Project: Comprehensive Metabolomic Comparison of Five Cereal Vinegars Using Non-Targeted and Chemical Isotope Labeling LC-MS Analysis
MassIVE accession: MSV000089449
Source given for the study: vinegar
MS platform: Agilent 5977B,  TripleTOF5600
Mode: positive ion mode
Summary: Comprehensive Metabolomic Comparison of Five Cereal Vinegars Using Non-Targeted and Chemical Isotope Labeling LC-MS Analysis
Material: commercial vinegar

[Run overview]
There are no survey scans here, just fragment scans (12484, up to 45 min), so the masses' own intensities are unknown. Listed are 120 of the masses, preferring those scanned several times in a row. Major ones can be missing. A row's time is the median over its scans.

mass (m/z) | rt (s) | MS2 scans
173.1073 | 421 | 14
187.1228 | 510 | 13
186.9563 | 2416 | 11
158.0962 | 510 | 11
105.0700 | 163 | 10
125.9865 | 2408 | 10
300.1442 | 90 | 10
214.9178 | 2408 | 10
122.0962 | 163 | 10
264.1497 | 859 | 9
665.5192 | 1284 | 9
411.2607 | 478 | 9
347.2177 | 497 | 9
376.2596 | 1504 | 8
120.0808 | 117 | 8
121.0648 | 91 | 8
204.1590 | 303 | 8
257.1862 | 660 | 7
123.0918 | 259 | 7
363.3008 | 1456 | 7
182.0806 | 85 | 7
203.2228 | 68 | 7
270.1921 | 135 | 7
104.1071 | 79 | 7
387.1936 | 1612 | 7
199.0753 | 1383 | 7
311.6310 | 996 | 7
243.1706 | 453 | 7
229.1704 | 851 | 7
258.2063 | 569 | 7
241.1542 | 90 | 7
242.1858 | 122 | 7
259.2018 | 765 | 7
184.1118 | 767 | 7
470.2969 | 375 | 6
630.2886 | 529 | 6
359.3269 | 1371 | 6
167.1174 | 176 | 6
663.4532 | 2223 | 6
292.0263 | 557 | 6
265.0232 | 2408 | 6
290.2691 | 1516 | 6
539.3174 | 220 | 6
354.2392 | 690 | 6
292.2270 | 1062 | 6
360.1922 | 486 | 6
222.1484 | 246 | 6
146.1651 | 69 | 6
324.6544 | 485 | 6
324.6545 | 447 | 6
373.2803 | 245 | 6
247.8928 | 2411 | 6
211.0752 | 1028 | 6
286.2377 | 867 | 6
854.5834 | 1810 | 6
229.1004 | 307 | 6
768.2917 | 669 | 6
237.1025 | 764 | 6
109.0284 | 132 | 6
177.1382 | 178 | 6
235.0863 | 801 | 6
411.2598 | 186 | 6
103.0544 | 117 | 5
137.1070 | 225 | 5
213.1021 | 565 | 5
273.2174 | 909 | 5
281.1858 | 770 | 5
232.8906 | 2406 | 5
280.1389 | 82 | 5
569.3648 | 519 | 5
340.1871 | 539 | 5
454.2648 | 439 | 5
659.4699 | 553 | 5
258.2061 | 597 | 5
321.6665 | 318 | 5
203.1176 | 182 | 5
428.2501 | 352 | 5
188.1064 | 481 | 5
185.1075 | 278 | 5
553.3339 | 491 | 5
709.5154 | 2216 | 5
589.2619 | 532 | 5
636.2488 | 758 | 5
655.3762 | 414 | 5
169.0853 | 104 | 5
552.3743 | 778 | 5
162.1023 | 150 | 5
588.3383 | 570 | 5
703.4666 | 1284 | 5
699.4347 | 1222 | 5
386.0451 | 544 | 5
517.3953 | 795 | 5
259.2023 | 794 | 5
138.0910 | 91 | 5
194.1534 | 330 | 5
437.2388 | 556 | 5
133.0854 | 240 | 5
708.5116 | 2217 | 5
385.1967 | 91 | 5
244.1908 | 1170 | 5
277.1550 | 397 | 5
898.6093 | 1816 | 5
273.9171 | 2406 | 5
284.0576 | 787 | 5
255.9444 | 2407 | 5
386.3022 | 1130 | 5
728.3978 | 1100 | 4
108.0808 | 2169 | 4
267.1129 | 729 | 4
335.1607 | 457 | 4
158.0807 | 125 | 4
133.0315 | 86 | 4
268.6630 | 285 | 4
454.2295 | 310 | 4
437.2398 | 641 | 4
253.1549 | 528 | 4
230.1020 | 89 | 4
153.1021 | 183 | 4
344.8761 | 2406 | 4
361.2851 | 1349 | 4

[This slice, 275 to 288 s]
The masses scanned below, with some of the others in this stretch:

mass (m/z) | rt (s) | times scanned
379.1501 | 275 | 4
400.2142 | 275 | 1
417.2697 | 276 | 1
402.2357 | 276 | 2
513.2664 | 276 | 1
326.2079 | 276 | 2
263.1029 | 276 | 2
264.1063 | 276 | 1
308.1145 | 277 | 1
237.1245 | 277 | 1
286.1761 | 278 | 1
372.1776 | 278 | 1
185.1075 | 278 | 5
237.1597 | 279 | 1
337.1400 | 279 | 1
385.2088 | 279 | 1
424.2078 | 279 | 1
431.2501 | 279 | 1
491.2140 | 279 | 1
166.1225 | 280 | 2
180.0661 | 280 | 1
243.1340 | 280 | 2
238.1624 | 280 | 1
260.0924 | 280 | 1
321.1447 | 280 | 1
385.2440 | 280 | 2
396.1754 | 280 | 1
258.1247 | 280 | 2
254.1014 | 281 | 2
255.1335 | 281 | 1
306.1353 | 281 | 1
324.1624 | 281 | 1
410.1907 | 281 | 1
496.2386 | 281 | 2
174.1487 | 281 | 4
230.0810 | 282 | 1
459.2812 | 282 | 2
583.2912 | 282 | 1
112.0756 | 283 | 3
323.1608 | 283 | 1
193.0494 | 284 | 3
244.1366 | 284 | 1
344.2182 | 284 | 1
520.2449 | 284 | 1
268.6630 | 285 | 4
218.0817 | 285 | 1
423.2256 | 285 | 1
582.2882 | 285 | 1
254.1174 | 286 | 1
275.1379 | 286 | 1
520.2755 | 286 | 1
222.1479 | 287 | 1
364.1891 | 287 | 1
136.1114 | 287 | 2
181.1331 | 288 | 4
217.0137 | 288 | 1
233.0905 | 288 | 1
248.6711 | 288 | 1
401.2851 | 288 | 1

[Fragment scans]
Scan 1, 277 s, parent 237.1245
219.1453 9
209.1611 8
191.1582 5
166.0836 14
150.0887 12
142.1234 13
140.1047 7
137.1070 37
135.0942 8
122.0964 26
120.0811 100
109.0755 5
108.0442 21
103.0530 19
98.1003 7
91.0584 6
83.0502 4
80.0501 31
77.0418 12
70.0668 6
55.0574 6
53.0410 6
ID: Likely formula C12H16N2O3 ([M+H]+, ion C12H17N2O3+). Estimated probability 0.82.
Assigned peaks:
80.0501: C5H6N+ (loss of C7H11NO3)
83.0502: C5H7O+ (loss of C7H10N2O2)
108.0442: C6H6NO+ (loss of C6H11NO2)
109.0755: C6H9N2+ (loss of C6H8O3)
120.0811: C8H10N+ (loss of C4H7NO3)
122.0964: C8H12N+ (loss of C4H5NO3)
137.1070: C8H13N2+ (loss of C4H4O3)

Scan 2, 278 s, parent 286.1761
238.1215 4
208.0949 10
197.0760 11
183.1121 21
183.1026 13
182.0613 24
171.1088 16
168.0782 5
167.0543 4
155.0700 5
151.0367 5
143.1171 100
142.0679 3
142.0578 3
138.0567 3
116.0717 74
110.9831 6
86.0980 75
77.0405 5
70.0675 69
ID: Likely formula C13H23N3O4 ([M+H]+, ion C13H24N3O4+). A better scan would help confirm this. Estimated probability 0.90.
Assigned peaks:
116.0717: C5H10NO2+ (loss of C8H14N2O2)
143.1171: C7H15N2O+ (loss of C6H9NO3)
155.0700: C8H11O3+ (loss of C5H13N3O)
183.1026: C10H15O3+ (loss of C3H9N3O)
183.1121: C9H15N2O2+ (loss of C4H9NO2)

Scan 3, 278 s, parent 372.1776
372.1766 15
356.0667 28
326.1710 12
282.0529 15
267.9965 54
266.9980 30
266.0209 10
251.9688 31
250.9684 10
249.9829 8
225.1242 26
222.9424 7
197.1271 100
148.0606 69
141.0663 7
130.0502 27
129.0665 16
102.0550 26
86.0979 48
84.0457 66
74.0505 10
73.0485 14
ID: Likely formula C16H25N3O7 ([M+H]+, ion C16H26N3O7+).

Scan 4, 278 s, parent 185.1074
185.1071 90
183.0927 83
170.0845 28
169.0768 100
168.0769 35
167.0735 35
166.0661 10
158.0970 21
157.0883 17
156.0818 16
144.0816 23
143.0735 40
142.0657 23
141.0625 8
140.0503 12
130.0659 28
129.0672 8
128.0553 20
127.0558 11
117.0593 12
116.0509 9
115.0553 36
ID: Likely formula C12H12N2 ([M+H]+, ion C12H13N2+). Estimated probability 0.99.
Assigned peaks:
115.0553: C9H7+ (loss of C3H6N2)
130.0659: C9H8N+ (loss of C3H5N)
140.0503: C10H6N+ (loss of C2H7N)
142.0657: C10H8N+ (loss of C2H5N)
143.0735: C10H9N+•
144.0816: C10H10N+ (loss of C2H3N)
156.0818: C11H10N+ (loss of CH3N)
157.0883: C11H11N+•
158.0970: C11H12N+ (loss of HCN)
167.0735: C12H9N+•
169.0768: C11H9N2+ (loss of CH4)
170.0845: C11H10N2+•
185.1071: C12H13N2+ (precursor)

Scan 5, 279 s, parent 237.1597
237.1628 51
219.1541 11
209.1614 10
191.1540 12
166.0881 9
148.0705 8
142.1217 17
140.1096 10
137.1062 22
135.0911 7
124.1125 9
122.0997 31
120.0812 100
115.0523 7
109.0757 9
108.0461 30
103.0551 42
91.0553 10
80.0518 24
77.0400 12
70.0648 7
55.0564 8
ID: Mass differences fit CH2O2 to 191.1540. By mass alone: 124.1125 C8H14N+, 120.0812 C8H10N+, 109.0757 C6H9N2+, 103.0551 C8H7+, 91.0553 C7H7+, 70.0648 C4H8N+.

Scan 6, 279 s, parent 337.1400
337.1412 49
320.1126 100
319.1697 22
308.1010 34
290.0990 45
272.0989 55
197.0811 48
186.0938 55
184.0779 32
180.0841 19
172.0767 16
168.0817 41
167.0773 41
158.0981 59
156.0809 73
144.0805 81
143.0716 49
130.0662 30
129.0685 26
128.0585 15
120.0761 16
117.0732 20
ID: Mass differences fit NH3 to 320.1126. By mass alone: 156.0809 C11H10N+, 144.0805 C10H10N+, 130.0662 C9H8N+.

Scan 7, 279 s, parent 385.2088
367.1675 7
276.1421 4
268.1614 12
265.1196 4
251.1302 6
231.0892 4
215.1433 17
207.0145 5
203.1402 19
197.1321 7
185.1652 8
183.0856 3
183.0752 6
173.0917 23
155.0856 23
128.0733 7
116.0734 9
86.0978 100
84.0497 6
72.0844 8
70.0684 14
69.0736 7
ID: The ion is C17H29N4O6+. This ion alone may not settle the call.

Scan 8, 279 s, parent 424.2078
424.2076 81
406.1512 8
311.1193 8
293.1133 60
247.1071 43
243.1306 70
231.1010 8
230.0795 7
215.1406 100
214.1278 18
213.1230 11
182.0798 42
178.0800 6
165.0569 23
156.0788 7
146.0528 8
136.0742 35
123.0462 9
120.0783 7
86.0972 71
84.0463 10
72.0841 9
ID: Tentatively Ile-Glu-Tyr, CCC(C)C(N)C(=O)NC(CCC(=O)O)C(=O)NC(Cc1ccc(O)cc1)C(=O)O or a related isomer (C20H29N3O7, [M+H]+). Estimated probability 0.51.
Assigned peaks:
86.0972: C5H12N+
165.0569: C12H7N+•
213.1230: C10H17N2O3+
215.1406: C10H19N2O3+
230.0795: C13H12NO3+ (loss of C7H18N2O4)
231.1010: C14H15O3+ (loss of C6H15N3O4)
247.1071: C13H15N2O3+ (loss of C7H15NO4)
293.1133: C14H17N2O5+ (loss of C6H13NO2)
424.2076: C20H30N3O7+ (precursor)

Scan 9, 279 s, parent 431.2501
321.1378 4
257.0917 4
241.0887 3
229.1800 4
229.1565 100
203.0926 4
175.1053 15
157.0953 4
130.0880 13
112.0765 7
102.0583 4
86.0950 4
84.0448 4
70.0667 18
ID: Ion formula probably C19H35N4O7+. The call may need more than this one scan. Estimated probability 0.50.
Assigned peaks:
112.0765: C6H10NO+
229.1565: C14H19N3+•

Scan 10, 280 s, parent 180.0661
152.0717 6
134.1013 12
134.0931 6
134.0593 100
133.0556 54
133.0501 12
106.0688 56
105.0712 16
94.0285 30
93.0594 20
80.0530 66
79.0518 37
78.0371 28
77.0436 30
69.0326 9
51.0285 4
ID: Likely formula C9H9NO3 ([M+H]+, ion C9H10NO3+). Much of the strong signal is not assigned to this ion.

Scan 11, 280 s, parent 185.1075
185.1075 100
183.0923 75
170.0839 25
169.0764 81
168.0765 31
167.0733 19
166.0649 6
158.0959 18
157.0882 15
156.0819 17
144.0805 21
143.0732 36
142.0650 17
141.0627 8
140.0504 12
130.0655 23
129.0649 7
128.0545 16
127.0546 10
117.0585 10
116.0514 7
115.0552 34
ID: Likely formula C12H12N2 ([M+H]+, ion C12H13N2+). Estimated probability 0.99.
Assigned peaks:
115.0552: C9H7+ (loss of C3H6N2)
127.0546: C10H7+ (loss of C2H6N2)
130.0655: C9H8N+ (loss of C3H5N)
140.0504: C10H6N+ (loss of C2H7N)
142.0650: C10H8N+ (loss of C2H5N)
143.0732: C10H9N+•
144.0805: C10H10N+ (loss of C2H3N)
156.0819: C11H10N+ (loss of CH3N)
157.0882: C11H11N+•
158.0959: C11H12N+ (loss of HCN)
167.0733: C12H9N+•
169.0764: C11H9N2+ (loss of CH4)
170.0839: C11H10N2+•
185.1075: C12H13N2+ (precursor)

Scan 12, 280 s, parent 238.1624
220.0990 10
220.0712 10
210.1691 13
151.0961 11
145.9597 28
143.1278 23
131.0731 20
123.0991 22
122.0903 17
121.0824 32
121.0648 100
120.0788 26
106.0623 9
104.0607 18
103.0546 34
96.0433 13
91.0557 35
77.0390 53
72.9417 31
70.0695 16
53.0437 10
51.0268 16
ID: Ion formula probably C13H21N2O2+. The selected precursor is its M+1 isotope peak.

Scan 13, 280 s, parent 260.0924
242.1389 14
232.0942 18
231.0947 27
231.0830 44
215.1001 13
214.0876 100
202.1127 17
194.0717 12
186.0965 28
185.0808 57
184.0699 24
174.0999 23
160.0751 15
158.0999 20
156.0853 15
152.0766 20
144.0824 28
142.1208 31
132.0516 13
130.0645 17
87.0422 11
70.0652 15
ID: Mass differences fit CH2O2 to 214.0876. By mass alone: 70.0652 C4H8N+.

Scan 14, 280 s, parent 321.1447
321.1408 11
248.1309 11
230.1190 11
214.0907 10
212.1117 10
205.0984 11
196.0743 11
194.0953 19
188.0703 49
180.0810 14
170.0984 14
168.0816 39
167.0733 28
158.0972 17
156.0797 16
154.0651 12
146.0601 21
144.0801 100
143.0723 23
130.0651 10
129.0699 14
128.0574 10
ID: Likely formula C16H20N2O5 ([M+H]+, ion C16H21N2O5+). Estimated probability 0.93.
Assigned peaks:
129.0699: C10H9+ (loss of C6H12N2O5)
130.0651: C9H8N+ (loss of C7H13NO5)
143.0723: C10H9N+•
144.0801: C10H10N+ (loss of C6H11NO5)
146.0601: C9H8NO+ (loss of C7H13NO4)
154.0651: C11H8N+ (loss of C5H13NO5)
156.0797: C11H10N+ (loss of C5H11NO5)
158.0972: C11H12N+ (loss of C5H9NO5)
167.0733: C12H9N+•
168.0816: C12H10N+ (loss of C4H11NO5)
180.0810: C13H10N+
188.0703: C11H10NO2+ (loss of C5H11NO3)
194.0953: C14H12N+
196.0743: C13H10NO+
205.0984: C11H13N2O2+ (loss of C5H8O3)
230.1190: C14H16NO2+ (loss of C2H5NO3)
321.1408: C16H21N2O5+ (precursor)

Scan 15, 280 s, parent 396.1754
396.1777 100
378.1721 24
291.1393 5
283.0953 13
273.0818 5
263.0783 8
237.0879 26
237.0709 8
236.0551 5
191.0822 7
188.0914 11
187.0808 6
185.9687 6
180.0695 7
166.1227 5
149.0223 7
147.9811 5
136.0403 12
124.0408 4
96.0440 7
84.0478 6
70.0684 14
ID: The ion is C18H26N3O7+. This ion alone may not settle the call. Estimated probability 0.91.
Assigned peaks:
96.0440: C5H6NO+
136.0403: C7H6NO2+
166.1227: C10H16NO+
180.0695: C12H8N2+•
188.0914: C8H14NO4+
191.0822: C10H11N2O2+
236.0551: C11H10NO5+ (loss of C7H16N2O2)
237.0709: C7H13N2O7+ (loss of C11H13N)
237.0879: C11H13N2O4+ (loss of C7H13NO3)
263.0783: C13H13NO5+•
396.1777: C18H26N3O7+ (precursor)

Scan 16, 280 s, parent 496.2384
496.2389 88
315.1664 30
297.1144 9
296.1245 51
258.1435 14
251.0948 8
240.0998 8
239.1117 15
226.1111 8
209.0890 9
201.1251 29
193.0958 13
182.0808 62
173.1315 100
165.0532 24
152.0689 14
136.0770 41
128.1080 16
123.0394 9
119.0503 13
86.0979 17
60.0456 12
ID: Ion formula probably C20H35N5NaO8+. This ion alone may not settle the call. Estimated probability 0.80.
Assigned peaks:
60.0456: C2H6NO+
119.0503: C8H7O+
123.0394: C2H7N2O4+
128.1080: C7H14NO+
152.0689: C6H11NNaO2+
173.1315: C13H17+
182.0808: C9H12NO3+
201.1251: C12H18NaO+
251.0948: C5H16N4NaO6+
296.1245: C13H18N3O5+
496.2389: C20H35N5NaO8+ (precursor)

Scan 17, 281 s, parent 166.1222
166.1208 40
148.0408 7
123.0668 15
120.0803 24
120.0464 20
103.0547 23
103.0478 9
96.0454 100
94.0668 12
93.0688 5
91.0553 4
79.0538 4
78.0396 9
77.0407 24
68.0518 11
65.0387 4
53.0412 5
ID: The ion is C10H16NO+. Estimated probability 0.99.
Assigned peaks:
65.0387: C5H5+ (loss of C5H11NO)
91.0553: C7H7+ (loss of C3H9NO)
93.0688: C7H9+ (loss of C3H7NO)
96.0454: C5H6NO+ (loss of C5H10)
103.0547: C8H7+
120.0803: C8H10N+ (loss of C2H6O)
123.0668: C7H9NO+•
166.1208: C10H16NO+ (precursor)

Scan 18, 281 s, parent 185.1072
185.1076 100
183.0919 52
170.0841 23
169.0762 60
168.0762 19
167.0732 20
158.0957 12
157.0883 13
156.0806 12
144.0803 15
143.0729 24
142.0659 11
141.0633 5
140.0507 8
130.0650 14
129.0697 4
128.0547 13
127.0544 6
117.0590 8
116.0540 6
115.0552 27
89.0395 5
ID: Likely formula C12H12N2 ([M+H]+, ion C12H13N2+). Estimated probability 0.99.
Assigned peaks:
89.0395: C7H5+ (loss of C5H8N2)
115.0552: C9H7+ (loss of C3H6N2)
127.0544: C10H7+ (loss of C2H6N2)
129.0697: C10H9+ (loss of C2H4N2)
130.0650: C9H8N+ (loss of C3H5N)
140.0507: C10H6N+ (loss of C2H7N)
142.0659: C10H8N+ (loss of C2H5N)
143.0729: C10H9N+•
144.0803: C10H10N+ (loss of C2H3N)
156.0806: C11H10N+ (loss of CH3N)
157.0883: C11H11N+•
158.0957: C11H12N+ (loss of HCN)
167.0732: C12H9N+•
169.0762: C11H9N2+ (loss of CH4)
170.0841: C11H10N2+•
185.1076: C12H13N2+ (precursor)

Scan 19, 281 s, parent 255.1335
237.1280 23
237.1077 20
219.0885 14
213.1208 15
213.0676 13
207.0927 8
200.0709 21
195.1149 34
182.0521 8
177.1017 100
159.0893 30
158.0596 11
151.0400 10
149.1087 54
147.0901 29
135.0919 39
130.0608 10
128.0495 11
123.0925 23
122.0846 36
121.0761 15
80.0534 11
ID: Likely formula C12H18N2O4 ([M+H]+, ion C12H19N2O4+). Estimated probability 0.81. Likely class: Diazines.
Assigned peaks:
121.0761: C7H9N2+ (loss of C5H10O4)
122.0846: C7H10N2+•
123.0925: C7H11N2+ (loss of C5H8O4)
128.0495: C9H6N+
135.0919: C8H11N2+ (loss of C4H8O4)
151.0400: C8H7O3+ (loss of C4H12N2O)
158.0596: C10H8NO+
177.1017: C10H13N2O+ (loss of C2H6O3)
219.0885: C12H13NO3+•

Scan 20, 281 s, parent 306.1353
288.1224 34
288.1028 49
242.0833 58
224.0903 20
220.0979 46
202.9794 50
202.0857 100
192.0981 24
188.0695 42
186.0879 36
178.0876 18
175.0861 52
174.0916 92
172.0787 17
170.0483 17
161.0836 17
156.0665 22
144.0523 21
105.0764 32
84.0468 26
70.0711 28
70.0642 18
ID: By mass alone: 70.0642 C4H8N+. Tentative formulas, best first: C13H24NO5S+ 0.09.

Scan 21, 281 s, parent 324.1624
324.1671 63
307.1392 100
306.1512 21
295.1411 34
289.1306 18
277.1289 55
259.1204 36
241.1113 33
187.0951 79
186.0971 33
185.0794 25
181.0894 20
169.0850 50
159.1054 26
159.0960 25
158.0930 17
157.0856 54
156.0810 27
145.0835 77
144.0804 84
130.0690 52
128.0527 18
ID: Likely formula C16H22N2O5 ([M+H]+, ion C16H23N2O5+). The selected precursor is its M+1 isotope peak. Estimated probability 0.75.

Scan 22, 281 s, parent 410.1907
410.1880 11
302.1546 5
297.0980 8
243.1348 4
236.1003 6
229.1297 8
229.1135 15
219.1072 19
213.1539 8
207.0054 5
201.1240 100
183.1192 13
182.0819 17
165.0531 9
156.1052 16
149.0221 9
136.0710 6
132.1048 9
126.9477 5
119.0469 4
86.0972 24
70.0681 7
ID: Ion formula probably C19H28N3O7+. Estimated probability 0.66.
Possible structures for C19H27N3O7 [M+H]+ (probability):
0.15 Asp-Leu-Tyr, CC(C)CC(NC(=O)C(N)CC(=O)O)C(=O)NC(Cc1ccc(O)cc1)C(=O)O
0.13 Leu-Asp-Tyr, CC(C)CC(N)C(=O)NC(CC(=O)O)C(=O)NC(Cc1ccc(O)cc1)C(=O)O
0.10 Ile-Asp-Tyr, CCC(C)C(N)C(=O)NC(CC(=O)O)C(=O)NC(Cc1ccc(O)cc1)C(=O)O
0.08 Asp-Ile-Tyr, CCC(C)C(NC(=O)C(N)CC(=O)O)C(=O)NC(Cc1ccc(O)cc1)C(=O)O
0.05 Val-Glu-Tyr, CC(C)C(N)C(=O)NC(CCC(=O)O)C(=O)NC(Cc1ccc(O)cc1)C(=O)O
0.49 something else
Assigned peaks:
86.0972: C5H12N+
136.0710: C3H10N3O3+
182.0819: C9H12NO3+
201.1240: C9H17N2O3+
243.1348: C11H19N2O4+ (loss of C8H9NO3)
297.0980: C14H17O7+ (loss of C5H11N3)
410.1880: C19H28N3O7+ (precursor)

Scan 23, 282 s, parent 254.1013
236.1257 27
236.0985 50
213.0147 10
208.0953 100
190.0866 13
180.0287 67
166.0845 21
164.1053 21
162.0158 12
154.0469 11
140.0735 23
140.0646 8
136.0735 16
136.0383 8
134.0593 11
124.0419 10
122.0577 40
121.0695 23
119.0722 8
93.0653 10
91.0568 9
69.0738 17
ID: Ion formula probably C12H16NO5+. Estimated probability 0.72.
Assigned peaks:
134.0593: C8H8NO+ (loss of C4H8O4)
136.0383: C7H6NO2+ (loss of C5H10O3)
180.0287: C8H6NO4+ (loss of C4H10O)
190.0866: C11H12NO2+ (loss of CH2O2 + H2O)
208.0953: C11H14NO3+ (loss of CH2O2)

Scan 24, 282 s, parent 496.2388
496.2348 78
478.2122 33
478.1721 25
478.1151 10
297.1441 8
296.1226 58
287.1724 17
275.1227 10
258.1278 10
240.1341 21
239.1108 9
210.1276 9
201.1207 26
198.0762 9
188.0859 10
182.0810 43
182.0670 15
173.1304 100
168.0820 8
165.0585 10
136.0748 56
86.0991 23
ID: Ion formula probably C20H35N5NaO8+. This ion alone may not settle the call. Estimated probability 0.71.
Assigned peaks:
136.0748: C8H10NO+
168.0820: C12H10N+
182.0810: C9H12NO3+
201.1207: C7H18N2NaO3+
210.1276: C15H16N+
496.2348: C20H35N5NaO8+ (precursor)

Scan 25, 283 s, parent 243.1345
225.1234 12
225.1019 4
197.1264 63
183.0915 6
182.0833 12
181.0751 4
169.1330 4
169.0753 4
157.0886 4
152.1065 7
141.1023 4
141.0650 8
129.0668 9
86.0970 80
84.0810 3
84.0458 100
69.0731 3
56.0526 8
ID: Ion formula probably C11H19N2O4+. A better scan would help confirm this.

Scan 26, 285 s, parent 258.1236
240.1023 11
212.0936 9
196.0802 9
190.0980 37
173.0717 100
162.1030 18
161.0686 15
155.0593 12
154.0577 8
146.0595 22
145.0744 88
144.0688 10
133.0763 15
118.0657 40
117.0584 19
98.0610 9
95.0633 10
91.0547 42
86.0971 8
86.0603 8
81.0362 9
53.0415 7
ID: Likely formula C14H15N3O2 ([M+H]+, ion C14H16N3O2+). Estimated probability 0.91.
Assigned peaks:
86.0603: C4H8NO+ (loss of C10H8N2O)
91.0547: C7H7+ (loss of C7H9N3O2)
98.0610: C5H8NO+ (loss of C9H8N2O)
117.0584: C8H7N+•
118.0657: C8H8N+ (loss of C6H8N2O2)
133.0763: C8H9N2+ (loss of C6H7NO2)
144.0688: C9H8N2+•
146.0595: C9H8NO+ (loss of C5H8N2O)
155.0593: C10H7N2+ (loss of C4H9NO2)
162.1030: C9H12N3+ (loss of C5H4O2)
173.0717: C10H9N2O+ (loss of C4H7NO)
190.0980: C10H12N3O+ (loss of C4H4O)

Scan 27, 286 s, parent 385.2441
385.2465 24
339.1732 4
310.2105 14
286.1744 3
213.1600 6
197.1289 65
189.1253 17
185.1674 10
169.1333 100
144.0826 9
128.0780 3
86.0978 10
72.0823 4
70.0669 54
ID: Likely formula C18H32N4O5 ([M+H]+, ion C18H33N4O5+). Estimated probability 0.99. Likely class: Polypeptides.
Possible structures for C18H32N4O5 [M+H]+ (probability):
0.09 CC(C)CC(NC(=O)C(NC(=O)C1CCCN1)C(C)C)C(=O)NCC(=O)O (in silico)
0.06 CCC(C)C(NC(=O)C(NC(=O)C1CCCN1)C(C)C)C(=O)NCC(=O)O (in silico)
0.85 something else
Assigned peaks:
169.1333: C9H17N2O+
189.1253: C11H15N3+•
197.1289: C10H17N2O2+ (loss of C8H16N2O3)
213.1600: C11H21N2O2+ (loss of C7H12N2O3)
310.2105: C16H28N3O3+ (loss of C2H5NO2)
385.2465: C18H33N4O5+ (precursor)

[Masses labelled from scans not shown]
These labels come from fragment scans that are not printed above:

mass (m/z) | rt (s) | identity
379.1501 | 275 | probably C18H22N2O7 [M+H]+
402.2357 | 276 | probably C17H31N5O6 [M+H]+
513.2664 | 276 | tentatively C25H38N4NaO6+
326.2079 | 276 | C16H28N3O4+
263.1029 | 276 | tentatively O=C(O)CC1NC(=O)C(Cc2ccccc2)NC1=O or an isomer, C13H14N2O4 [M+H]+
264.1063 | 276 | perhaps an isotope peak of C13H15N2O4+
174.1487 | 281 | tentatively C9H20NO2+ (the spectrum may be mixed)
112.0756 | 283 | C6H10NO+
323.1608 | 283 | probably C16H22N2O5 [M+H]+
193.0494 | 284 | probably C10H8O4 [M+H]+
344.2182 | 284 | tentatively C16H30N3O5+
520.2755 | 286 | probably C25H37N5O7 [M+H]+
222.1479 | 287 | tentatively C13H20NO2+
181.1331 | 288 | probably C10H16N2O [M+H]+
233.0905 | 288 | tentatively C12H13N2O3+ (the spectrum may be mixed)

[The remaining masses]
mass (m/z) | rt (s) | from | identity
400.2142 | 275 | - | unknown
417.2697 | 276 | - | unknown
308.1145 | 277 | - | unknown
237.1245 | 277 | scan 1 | probably C12H16N2O3 [M+H]+
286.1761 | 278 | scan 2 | probably C13H23N3O4 [M+H]+
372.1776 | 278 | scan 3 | probably C16H25N3O7 [M+H]+
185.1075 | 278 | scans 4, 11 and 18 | probably C12H12N2 [M+H]+
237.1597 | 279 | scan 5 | unknown
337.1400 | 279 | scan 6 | unknown
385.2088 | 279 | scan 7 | probably C17H29N4O6+
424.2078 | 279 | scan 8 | tentatively Ile-Glu-Tyr or an isomer, C20H29N3O7 [M+H]+
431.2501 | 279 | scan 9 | tentatively C19H35N4O7+
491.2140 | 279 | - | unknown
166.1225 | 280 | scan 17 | C10H16NO+
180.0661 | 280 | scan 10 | probably C9H9NO3 [M+H]+ (the spectrum may be mixed)
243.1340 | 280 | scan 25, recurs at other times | tentatively C11H19N2O4+ (perhaps background, or a peak's tail)
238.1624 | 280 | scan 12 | perhaps an isotope peak of C13H21N2O2+
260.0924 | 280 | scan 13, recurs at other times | unknown (perhaps background, or a peak's tail)
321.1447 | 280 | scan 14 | probably C16H20N2O5 [M+H]+
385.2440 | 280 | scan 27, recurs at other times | probably C18H32N4O5 [M+H]+ (perhaps background, or a peak's tail)
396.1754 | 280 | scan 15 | probably C18H26N3O7+
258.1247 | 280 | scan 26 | probably C14H15N3O2 [M+H]+
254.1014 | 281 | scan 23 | tentatively C12H16NO5+
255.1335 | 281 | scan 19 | probably C12H18N2O4 [M+H]+
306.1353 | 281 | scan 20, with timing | probably [M+H-NH3]+ of the molecule that gives 323.1608 (C16H22N2O5)
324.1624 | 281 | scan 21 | perhaps an isotope peak of C16H23N2O5+
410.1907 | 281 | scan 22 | tentatively C19H28N3O7+
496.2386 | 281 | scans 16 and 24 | tentatively C20H35N5NaO8+
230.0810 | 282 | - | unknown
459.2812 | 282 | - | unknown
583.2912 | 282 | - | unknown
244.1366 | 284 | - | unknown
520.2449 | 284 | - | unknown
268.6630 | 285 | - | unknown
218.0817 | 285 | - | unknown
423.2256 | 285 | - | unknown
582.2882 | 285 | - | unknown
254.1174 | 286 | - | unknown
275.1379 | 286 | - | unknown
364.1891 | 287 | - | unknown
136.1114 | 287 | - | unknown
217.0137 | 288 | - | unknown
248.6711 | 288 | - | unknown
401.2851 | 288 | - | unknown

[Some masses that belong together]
- At 283 s, 2 masses probably come from one molecule, C16H22N2O5: 323.1608 [M+H]+ and 306.1353 [M+H-NH3]+.